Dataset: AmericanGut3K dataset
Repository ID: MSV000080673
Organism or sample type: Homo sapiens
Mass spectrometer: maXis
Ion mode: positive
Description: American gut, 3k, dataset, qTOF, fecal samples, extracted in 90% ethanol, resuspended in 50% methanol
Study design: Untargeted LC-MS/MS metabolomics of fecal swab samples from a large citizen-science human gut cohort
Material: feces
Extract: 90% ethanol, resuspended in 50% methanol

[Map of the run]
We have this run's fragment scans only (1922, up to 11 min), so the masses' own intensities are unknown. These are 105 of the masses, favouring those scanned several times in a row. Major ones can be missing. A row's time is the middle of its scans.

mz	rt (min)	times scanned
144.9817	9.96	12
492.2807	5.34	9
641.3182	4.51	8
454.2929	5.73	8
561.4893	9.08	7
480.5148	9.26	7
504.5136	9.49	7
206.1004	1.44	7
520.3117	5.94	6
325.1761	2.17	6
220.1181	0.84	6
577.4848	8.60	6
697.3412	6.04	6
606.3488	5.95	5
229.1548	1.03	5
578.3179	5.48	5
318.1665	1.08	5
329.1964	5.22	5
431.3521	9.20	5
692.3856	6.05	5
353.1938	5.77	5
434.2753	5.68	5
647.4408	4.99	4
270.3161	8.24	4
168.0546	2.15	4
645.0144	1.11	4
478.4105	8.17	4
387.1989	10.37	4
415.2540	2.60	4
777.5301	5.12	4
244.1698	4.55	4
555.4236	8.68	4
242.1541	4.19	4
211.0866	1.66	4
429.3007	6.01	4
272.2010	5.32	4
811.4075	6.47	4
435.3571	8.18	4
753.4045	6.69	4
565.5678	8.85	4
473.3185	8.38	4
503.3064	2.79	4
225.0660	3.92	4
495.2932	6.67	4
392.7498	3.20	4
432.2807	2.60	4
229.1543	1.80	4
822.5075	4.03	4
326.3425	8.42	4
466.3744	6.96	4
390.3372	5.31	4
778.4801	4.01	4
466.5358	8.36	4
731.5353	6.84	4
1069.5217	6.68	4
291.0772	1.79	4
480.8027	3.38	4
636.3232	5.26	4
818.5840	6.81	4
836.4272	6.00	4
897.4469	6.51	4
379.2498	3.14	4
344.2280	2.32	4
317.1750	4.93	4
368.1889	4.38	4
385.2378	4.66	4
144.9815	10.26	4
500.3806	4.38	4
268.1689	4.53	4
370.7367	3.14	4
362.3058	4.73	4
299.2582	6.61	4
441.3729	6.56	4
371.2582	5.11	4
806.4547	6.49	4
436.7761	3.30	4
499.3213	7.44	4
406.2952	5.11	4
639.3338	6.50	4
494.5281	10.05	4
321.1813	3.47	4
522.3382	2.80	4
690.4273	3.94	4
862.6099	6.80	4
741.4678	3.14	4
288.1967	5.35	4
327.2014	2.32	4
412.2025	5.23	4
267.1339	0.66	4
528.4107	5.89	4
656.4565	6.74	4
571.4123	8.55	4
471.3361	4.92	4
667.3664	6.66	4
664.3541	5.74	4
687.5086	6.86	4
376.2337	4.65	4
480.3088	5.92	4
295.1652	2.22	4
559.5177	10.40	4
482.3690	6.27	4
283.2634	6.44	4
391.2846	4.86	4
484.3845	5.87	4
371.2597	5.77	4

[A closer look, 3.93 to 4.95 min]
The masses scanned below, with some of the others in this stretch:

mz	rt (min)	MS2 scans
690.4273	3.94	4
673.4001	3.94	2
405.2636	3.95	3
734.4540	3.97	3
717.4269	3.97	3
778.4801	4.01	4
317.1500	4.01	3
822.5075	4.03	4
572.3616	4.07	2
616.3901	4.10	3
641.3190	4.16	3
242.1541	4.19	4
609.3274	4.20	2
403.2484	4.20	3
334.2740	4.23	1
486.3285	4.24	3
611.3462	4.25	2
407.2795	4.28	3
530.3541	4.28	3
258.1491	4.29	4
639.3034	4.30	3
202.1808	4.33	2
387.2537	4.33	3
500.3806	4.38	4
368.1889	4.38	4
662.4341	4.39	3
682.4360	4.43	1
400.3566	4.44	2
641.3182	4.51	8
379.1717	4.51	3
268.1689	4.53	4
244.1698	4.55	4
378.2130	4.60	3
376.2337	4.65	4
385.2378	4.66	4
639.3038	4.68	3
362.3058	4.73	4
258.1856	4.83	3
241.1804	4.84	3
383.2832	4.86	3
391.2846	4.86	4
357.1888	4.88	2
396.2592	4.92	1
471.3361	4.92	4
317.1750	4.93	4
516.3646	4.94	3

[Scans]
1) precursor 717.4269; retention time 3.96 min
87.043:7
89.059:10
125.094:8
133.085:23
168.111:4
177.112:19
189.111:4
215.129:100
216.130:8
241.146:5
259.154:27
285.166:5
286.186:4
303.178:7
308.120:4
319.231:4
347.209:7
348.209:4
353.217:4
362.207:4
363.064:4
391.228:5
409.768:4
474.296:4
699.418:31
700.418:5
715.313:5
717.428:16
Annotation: Ion C33H65O16+, likely [M+H]+ of C33H64O16; structure open. Confidence 0.94.
Peak formulas, by exact mass: 87.043 = C4H7O2+; 89.059 = C4H9O2+; 177.112 = C8H17O4+; 189.111 = C9H17O4+; 215.129 = C11H19O4+; 259.154 = C13H23O5+; 303.178 = C15H27O6+; 353.217 = C16H33O8+; 391.228 = C26H31O3+; 699.418 = C33H63O15+ loss of H2O; 717.428 = C33H65O16+ (precursor)
Structure candidates for C33H64O16 [M+H]+, most likely first: O=C(O)CCCCCCCC(=O)OCCOCCOCCOCCOCCOCCOCCOCCOCCOCCOCCOCCO (in silico), p=21%; something else, p=79%

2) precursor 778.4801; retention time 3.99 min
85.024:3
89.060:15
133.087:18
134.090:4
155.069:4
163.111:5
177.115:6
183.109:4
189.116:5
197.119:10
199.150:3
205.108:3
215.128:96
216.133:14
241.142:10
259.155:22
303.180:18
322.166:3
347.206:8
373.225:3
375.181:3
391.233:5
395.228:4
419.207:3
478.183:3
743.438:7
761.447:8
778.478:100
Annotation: Ion C35H72NO17+, likely [M+NH4]+ of C35H68O17; structure open. Confidence 0.93.
Peak formulas, by exact mass: 89.060 = C4H9O2+; 163.111 = C11H15O+; 197.119 = C14H15N+•; 215.128 = C11H19O4+; 241.142 = C13H21O4+; 259.155 = C13H23O5+; 303.180 = C15H27O6+; 347.206 = C17H31O7+; 391.233 = C19H35O8+; 395.228 = C18H35O9+; 743.438 = C35H67O16+ loss of H2O + NH3; 761.447 = C35H69O17+ loss of NH3; 778.478 = C35H72NO17+ (precursor)
Structure candidates for C35H68O17 [M+NH4]+, most likely first: O=C(O)CCCCCCCC(=O)OCCOCCOCCOCCOCCOCCOCCOCCOCCOCCOCCOCCOCCO (in silico), p=22%; something else, p=78%

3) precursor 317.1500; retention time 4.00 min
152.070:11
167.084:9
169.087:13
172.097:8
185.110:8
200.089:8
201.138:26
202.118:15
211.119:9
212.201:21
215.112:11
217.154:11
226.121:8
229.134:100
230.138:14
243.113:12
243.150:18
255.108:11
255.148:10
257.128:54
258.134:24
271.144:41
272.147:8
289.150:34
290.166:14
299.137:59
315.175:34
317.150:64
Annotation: Ion C17H21N2O4+, likely [M+H]+ of C17H20N2O4; structure open. Confidence 0.91.
Peak formulas, by exact mass: 152.070 = C8H10NO2+; 172.097 = C8H14NO3+; 201.138 = C13H17N2+; 229.134 = C14H17N2O+ loss of C3H4O3; 243.113 = C14H15N2O2+ loss of C3H6O2; 243.150 = C15H19N2O+ loss of C2H2O3; 255.148 = C16H19N2O+ loss of CH2O3; 257.128 = C15H17N2O2+ loss of C2H4O2; 271.144 = C16H19N2O2+ loss of CH2O2; 299.137 = C17H19N2O3+ loss of H2O; 317.150 = C17H21N2O4+ (precursor)

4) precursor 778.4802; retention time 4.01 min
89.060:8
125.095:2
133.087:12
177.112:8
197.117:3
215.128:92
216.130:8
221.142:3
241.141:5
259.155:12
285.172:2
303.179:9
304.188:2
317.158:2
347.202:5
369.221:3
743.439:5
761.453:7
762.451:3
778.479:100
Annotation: Ion C35H72NO17+, likely [M+NH4]+ of C35H68O17; structure open. Confidence 0.95.
Peak formulas, by exact mass: 89.060 = C4H9O2+; 177.112 = C8H17O4+; 215.128 = C11H19O4+; 259.155 = C16H21NO2+•; 303.179 = C15H27O6+; 743.439 = C35H67O16+ loss of H2O + NH3; 761.453 = C35H69O17+ loss of NH3; 778.479 = C35H72NO17+ (precursor)
Structure candidates for C35H68O17 [M+NH4]+, most likely first: O=C(O)CCCCCCCC(=O)OCCOCCOCCOCCOCCOCCOCCOCCOCCOCCOCCOCCOCCO (in silico), p=22%; something else, p=78%

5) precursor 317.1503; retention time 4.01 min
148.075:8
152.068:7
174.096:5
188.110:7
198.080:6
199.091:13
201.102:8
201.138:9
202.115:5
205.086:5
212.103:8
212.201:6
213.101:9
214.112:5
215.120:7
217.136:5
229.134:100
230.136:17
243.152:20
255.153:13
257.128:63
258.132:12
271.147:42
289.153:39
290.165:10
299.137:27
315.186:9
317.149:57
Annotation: Ion C17H21N2O4+, likely [M+H]+ of C17H20N2O4; structure open. Confidence 0.93.
Peak formulas, by exact mass: 148.075 = C9H10NO+; 201.102 = C12H13N2O+; 201.138 = C13H17N2+; 205.086 = C12H13O3+; 213.101 = C13H13N2O+; 229.134 = C14H17N2O+ loss of C3H4O3; 257.128 = C15H17N2O2+ loss of C2H4O2; 289.153 = C16H21N2O3+ loss of CO; 299.137 = C17H19N2O3+ loss of H2O; 317.149 = C17H21N2O4+ (precursor)

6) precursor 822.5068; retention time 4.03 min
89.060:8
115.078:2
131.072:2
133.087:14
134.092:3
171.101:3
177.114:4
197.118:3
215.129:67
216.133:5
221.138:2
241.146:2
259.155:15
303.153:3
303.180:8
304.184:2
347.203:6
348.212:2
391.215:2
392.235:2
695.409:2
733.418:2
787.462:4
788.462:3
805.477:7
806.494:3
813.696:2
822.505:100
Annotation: Ion formula C37H76NO18+; adduct and structure open. Confidence 0.92.
Peak formulas, by exact mass: 89.060 = C4H9O2+; 197.118 = C11H17O3+; 215.129 = C14H17NO+•; 259.155 = C13H23O5+; 303.180 = C15H27O6+; 805.477 = C37H73O18+ loss of NH3; 822.505 = C37H76NO18+ (precursor)

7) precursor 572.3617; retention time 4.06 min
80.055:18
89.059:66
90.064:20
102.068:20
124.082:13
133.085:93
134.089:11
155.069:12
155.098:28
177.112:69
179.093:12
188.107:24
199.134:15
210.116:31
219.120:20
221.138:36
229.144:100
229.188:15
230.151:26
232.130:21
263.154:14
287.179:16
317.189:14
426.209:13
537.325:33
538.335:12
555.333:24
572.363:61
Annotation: Ion formula C26H54NO12+; adduct and structure open. Confidence 0.97.
Peak formulas, by exact mass: 89.059 = C4H9O2+; 177.112 = C8H17O4+; 179.093 = C10H13NO2+•; 188.107 = C12H14NO+; 199.134 = C14H17N+•; 221.138 = C10H21O5+; 229.144 = C12H21O4+; 287.179 = C22H23+; 537.325 = C26H49O11+ loss of H2O + NH3; 572.363 = C26H54NO12+ (precursor)

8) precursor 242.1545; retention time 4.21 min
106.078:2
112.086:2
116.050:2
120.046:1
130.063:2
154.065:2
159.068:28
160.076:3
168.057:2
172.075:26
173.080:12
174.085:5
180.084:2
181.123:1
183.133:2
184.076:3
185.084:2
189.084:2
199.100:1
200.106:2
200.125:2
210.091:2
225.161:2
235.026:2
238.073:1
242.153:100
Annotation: Ion formula C16H20NO+; adduct and structure open. Confidence 1.00. Class: Quinolines and derivatives.
Peak formulas, by exact mass: 116.050 = C8H6N+; 154.065 = C11H8N+ loss of C5H12O; 159.068 = C10H9NO+•; 160.076 = C10H10NO+ loss of C6H10; 172.075 = C11H10NO+ loss of C5H10; 184.076 = C12H10NO+ loss of C4H10; 200.106 = C13H14NO+ loss of C3H6; 242.153 = C16H20NO+ (precursor)

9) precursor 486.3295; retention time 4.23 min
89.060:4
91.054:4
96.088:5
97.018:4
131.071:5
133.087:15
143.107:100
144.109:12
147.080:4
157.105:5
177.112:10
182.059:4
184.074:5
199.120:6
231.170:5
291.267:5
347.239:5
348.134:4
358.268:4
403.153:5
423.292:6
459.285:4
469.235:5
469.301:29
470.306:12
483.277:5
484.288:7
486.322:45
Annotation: Ion C22H48NO10+, likely [M+NH4]+ of C22H44O10; structure open. Confidence 0.92.
Peak formulas, by exact mass: 91.054 = C7H7+; 143.107 = C8H15O2+; 147.080 = C10H11O+; 177.112 = C8H17O4+; 291.267 = C20H35O+; 469.301 = C22H45O10+ loss of NH3; 486.322 = C22H48NO10+ (precursor)
Structure candidates for C22H44O10 [M+NH4]+, most likely first: CCCCCC(=O)OCCOCCOCCOCCOCCOCCOCCOCCO, p=45%; something else, p=55%

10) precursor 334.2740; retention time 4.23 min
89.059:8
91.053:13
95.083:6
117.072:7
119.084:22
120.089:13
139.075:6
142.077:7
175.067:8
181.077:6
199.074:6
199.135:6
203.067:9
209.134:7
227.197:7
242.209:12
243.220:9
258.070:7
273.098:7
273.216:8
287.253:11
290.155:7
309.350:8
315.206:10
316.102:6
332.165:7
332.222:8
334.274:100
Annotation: Ion formula C21H36NO2+; adduct and structure open.

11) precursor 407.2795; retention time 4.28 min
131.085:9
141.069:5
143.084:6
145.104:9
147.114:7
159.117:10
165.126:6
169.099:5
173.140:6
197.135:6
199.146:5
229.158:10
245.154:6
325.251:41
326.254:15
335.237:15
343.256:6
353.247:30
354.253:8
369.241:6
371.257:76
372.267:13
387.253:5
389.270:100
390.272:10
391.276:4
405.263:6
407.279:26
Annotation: Ion formula C24H39O5+; adduct and structure open. Confidence 1.00.
Peak formulas, by exact mass: 131.085 = C10H11+; 141.069 = C11H9+; 159.117 = C12H15+; 165.126 = C11H17O+; 199.146 = C15H19+; 229.158 = C16H21O+; 245.154 = C16H21O2+; 325.251 = C23H33O+; 335.237 = C24H31O+; 353.247 = C24H33O2+ loss of 3 H2O; 371.257 = C24H35O3+ loss of 2 H2O; 372.267 = C24H36O3+•; 389.270 = C24H37O4+ loss of H2O; 407.279 = C24H39O5+ (precursor)

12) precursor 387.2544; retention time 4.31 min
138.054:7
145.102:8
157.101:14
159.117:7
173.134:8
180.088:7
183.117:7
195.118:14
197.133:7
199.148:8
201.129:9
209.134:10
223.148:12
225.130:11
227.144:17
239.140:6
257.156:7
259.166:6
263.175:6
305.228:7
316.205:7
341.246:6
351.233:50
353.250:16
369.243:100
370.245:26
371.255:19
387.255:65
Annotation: Ion formula C24H35O4+; adduct and structure open. Possibly formed in the source. Confidence 0.94.
Peak formulas, by exact mass: 157.101 = C12H13+; 159.117 = C12H15+; 183.117 = C14H15+; 197.133 = C15H17+; 199.148 = C15H19+; 223.148 = C17H19+; 227.144 = C16H19O+; 341.246 = C23H33O2+ loss of CH2O2; 351.233 = C24H31O2+ loss of 2 H2O; 369.243 = C24H33O3+ loss of H2O; 387.255 = C24H35O4+ (precursor)

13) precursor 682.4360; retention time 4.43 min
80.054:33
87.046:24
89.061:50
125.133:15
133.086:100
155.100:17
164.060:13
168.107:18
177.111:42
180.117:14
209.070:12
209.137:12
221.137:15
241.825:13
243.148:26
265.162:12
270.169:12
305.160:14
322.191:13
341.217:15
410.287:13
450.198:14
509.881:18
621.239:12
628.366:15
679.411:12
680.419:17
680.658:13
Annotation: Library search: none. Formula: undetermined. By mass alone: 125.133 C9H17+.

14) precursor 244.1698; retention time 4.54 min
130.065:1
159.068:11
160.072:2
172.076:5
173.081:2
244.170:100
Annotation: C16H21NO, seen as [M+H]+; assigned to HHQ, CCCCCCCc1cc(=O)c2ccccc2[nH]1. Confidence 1.00.
Peak formulas, by exact mass: 130.065 = C9H8N+; 159.068 = C10H9NO+•; 172.076 = C11H10NO+ loss of C5H12; 244.170 = C16H22NO+ (precursor)
Structure candidates for C16H21NO [M+H]+, most likely first: HHQ, CCCCCCCc1cc(=O)c2ccccc2[nH]1, p=100%; something else, p=0%

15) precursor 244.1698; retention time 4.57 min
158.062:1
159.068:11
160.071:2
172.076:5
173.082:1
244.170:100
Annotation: C16H21NO, seen as [M+H]+; assigned to HHQ, CCCCCCCc1cc(=O)c2ccccc2[nH]1. Confidence 1.00. Class: Quinolines and derivatives.
Peak formulas, by exact mass: 159.068 = C10H9NO+•; 172.076 = C11H10NO+ loss of C5H12; 244.170 = C16H22NO+ (precursor)
Structure candidates for C16H21NO [M+H]+, most likely first: HHQ, CCCCCCCc1cc(=O)c2ccccc2[nH]1, p=100%; something else, p=0%

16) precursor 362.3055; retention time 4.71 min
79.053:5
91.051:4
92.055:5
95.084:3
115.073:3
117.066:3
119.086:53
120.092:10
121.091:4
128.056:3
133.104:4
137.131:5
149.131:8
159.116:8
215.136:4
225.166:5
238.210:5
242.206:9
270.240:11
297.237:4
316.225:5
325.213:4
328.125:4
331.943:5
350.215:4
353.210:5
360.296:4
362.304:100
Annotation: Ion formula C23H40NO2+; adduct and structure open. Confidence 0.98.
Peak formulas, by exact mass: 79.053 = C6H7+; 119.086 = C9H11+; 120.092 = C9H12+•; 149.131 = C11H17+; 159.116 = C12H15+; 362.304 = C23H40NO2+ (precursor)

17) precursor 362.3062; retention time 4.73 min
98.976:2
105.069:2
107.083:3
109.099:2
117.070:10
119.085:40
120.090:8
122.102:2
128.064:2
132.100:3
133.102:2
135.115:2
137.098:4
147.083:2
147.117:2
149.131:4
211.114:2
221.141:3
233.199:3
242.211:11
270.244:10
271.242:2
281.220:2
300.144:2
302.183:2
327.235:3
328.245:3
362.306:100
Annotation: Ion formula C23H40NO2+; adduct and structure open. Confidence 0.92.
Peak formulas, by exact mass: 105.069 = C8H9+; 117.070 = C9H9+; 119.085 = C9H11+; 147.117 = C11H15+; 242.211 = C14H28NO2+; 270.244 = C16H32NO2+ loss of C7H8; 271.242 = C20H31+ loss of C3H9NO2; 362.306 = C23H40NO2+ (precursor)

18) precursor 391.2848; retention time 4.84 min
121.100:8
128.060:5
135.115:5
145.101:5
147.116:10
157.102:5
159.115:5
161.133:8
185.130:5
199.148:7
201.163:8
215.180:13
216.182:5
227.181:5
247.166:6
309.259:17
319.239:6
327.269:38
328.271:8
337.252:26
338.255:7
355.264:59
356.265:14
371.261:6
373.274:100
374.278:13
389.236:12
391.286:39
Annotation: Tentative: 12-Ketolithocholic acid (C24H38O4, [M+H]+), CC(CCC(=O)O)C1CCC2C3CCC4CC(O)CCC4(C)C3CC(=O)C12C, or a close isomer.
Peak formulas, by exact mass: 145.101 = C11H13+; 147.116 = C11H15+; 161.133 = C12H17+; 199.148 = C15H19+; 201.163 = C15H21+; 215.180 = C16H23+; 309.259 = C23H33+; 327.269 = C23H35O+ loss of CH2O2 + H2O; 337.252 = C24H33O+ loss of 3 H2O; 355.264 = C24H35O2+ loss of 2 H2O; 373.274 = C24H37O3+ loss of H2O; 391.286 = C24H39O4+ (precursor)

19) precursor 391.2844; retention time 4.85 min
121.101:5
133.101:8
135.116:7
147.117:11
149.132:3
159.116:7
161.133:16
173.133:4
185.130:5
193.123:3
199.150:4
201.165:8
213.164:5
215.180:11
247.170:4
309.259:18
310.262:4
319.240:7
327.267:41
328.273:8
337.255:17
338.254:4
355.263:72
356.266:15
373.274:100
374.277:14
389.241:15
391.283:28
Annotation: Tentative: 12-Ketolithocholic acid (C24H38O4, [M+H]+), CC(CCC(=O)O)C1CCC2C3CCC4CC(O)CCC4(C)C3CC(=O)C12C, or a close isomer.
Peak formulas, by exact mass: 121.101 = C9H13+; 135.116 = C10H15+; 147.117 = C11H15+; 149.132 = C11H17+; 159.116 = C12H15+; 161.133 = C12H17+; 173.133 = C13H17+; 213.164 = C16H21+; 215.180 = C16H23+; 247.170 = C16H23O2+; 309.259 = C23H33+; 319.240 = C24H31+; 327.267 = C23H35O+ loss of CH2O2 + H2O; 355.263 = C24H35O2+ loss of 2 H2O; 373.274 = C24H37O3+ loss of H2O; 391.283 = C24H39O4+ (precursor)

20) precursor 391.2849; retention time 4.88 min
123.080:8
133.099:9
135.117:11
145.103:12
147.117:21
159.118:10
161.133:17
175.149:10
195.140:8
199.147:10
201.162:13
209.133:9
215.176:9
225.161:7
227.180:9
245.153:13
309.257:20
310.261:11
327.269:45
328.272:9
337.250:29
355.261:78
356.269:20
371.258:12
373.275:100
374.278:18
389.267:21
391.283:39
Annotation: [M+H]+ of C24H38O4. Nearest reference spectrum 12-Ketolithocholic acid, CC(CCC(=O)O)C1CCC2C3CCC4CC(O)CCC4(C)C3CC(=O)C12C; the fit is partial, so an isomer is as likely.
Peak formulas, by exact mass: 135.117 = C10H15+; 147.117 = C11H15+; 159.118 = C12H15+; 161.133 = C12H17+; 199.147 = C15H19+; 201.162 = C15H21+; 227.180 = C17H23+; 245.153 = C16H21O2+; 309.257 = C23H33+; 327.269 = C23H35O+ loss of CH2O2 + H2O; 337.250 = C24H33O+ loss of 3 H2O; 355.261 = C24H35O2+ loss of 2 H2O; 356.269 = C24H36O2+•; 373.275 = C24H37O3+ loss of H2O; 391.283 = C24H39O4+ (precursor)

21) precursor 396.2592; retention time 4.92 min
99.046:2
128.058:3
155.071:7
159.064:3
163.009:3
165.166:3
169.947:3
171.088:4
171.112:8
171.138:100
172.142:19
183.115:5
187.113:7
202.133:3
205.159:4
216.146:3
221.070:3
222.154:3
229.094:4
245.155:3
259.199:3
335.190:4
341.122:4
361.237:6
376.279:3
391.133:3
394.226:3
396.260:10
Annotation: Ion C18H38NO8+, likely [M+NH4]+ of C18H34O8; structure open. Another ion of the same compound would help confirm this. Confidence 0.80.
Peak formulas, by exact mass: 171.138 = C10H19O2+; 396.260 = C18H38NO8+ (precursor)

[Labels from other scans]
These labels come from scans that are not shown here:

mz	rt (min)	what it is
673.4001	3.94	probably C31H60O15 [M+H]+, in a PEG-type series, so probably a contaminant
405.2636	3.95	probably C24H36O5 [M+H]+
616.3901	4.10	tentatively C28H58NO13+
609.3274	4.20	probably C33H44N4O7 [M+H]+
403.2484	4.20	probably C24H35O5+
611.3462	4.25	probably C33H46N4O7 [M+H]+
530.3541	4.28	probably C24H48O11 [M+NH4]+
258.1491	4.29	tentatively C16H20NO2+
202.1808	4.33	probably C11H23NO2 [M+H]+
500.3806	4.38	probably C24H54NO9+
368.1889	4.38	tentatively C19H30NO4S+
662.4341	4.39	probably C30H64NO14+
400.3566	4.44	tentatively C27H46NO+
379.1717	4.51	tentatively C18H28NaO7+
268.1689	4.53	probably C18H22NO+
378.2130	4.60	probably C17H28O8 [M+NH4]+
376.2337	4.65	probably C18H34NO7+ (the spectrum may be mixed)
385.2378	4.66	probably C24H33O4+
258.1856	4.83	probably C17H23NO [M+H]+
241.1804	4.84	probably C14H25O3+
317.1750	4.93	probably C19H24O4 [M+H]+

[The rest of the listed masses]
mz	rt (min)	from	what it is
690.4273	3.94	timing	probably [M+NH4]+ of the molecule that gives 673.4001 (C31H60O15), in a PEG-type series, so probably a contaminant
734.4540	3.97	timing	probably [M+NH4]+ of the molecule that gives 717.4269 (C33H64O16), in a PEG-type series, so probably a contaminant
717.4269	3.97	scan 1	probably C33H64O16 [M+H]+, in a PEG-type series, so probably a contaminant
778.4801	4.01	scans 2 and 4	probably C35H68O17 [M+NH4]+, in a PEG-type series, so probably a contaminant
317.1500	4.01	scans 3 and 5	probably C17H20N2O4 [M+H]+
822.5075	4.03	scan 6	C37H76NO18+, in a PEG-type series, so probably a contaminant
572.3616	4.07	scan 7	C26H54NO12+
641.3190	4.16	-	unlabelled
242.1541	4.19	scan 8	C16H20NO+
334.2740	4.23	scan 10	probably C21H36NO2+
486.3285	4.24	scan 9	probably C22H44O10 [M+NH4]+
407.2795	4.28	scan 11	C24H39O5+
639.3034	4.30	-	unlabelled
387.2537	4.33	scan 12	C24H35O4+
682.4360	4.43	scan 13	unlabelled
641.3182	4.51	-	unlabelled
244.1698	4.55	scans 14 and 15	HHQ, C16H21NO [M+H]+
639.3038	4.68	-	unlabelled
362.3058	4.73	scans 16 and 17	C23H40NO2+
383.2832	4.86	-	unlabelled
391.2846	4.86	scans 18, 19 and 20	tentatively 12-Ketolithocholic acid or an isomer, C24H38O4 [M+H]+
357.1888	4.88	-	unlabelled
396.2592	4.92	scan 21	probably C18H34O8 [M+NH4]+
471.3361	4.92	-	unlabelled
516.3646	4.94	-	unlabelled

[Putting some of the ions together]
- At 3.94 min, 2 masses probably come from one molecule, C31H60O15, in a PEG-type series, so probably a contaminant: 673.4001 [M+H]+ and 690.4273 [M+NH4]+.
- At 3.97 min, 2 masses probably come from one molecule, C33H64O16, in a PEG-type series, so probably a contaminant: 717.4269 [M+H]+ and 734.4540 [M+NH4]+.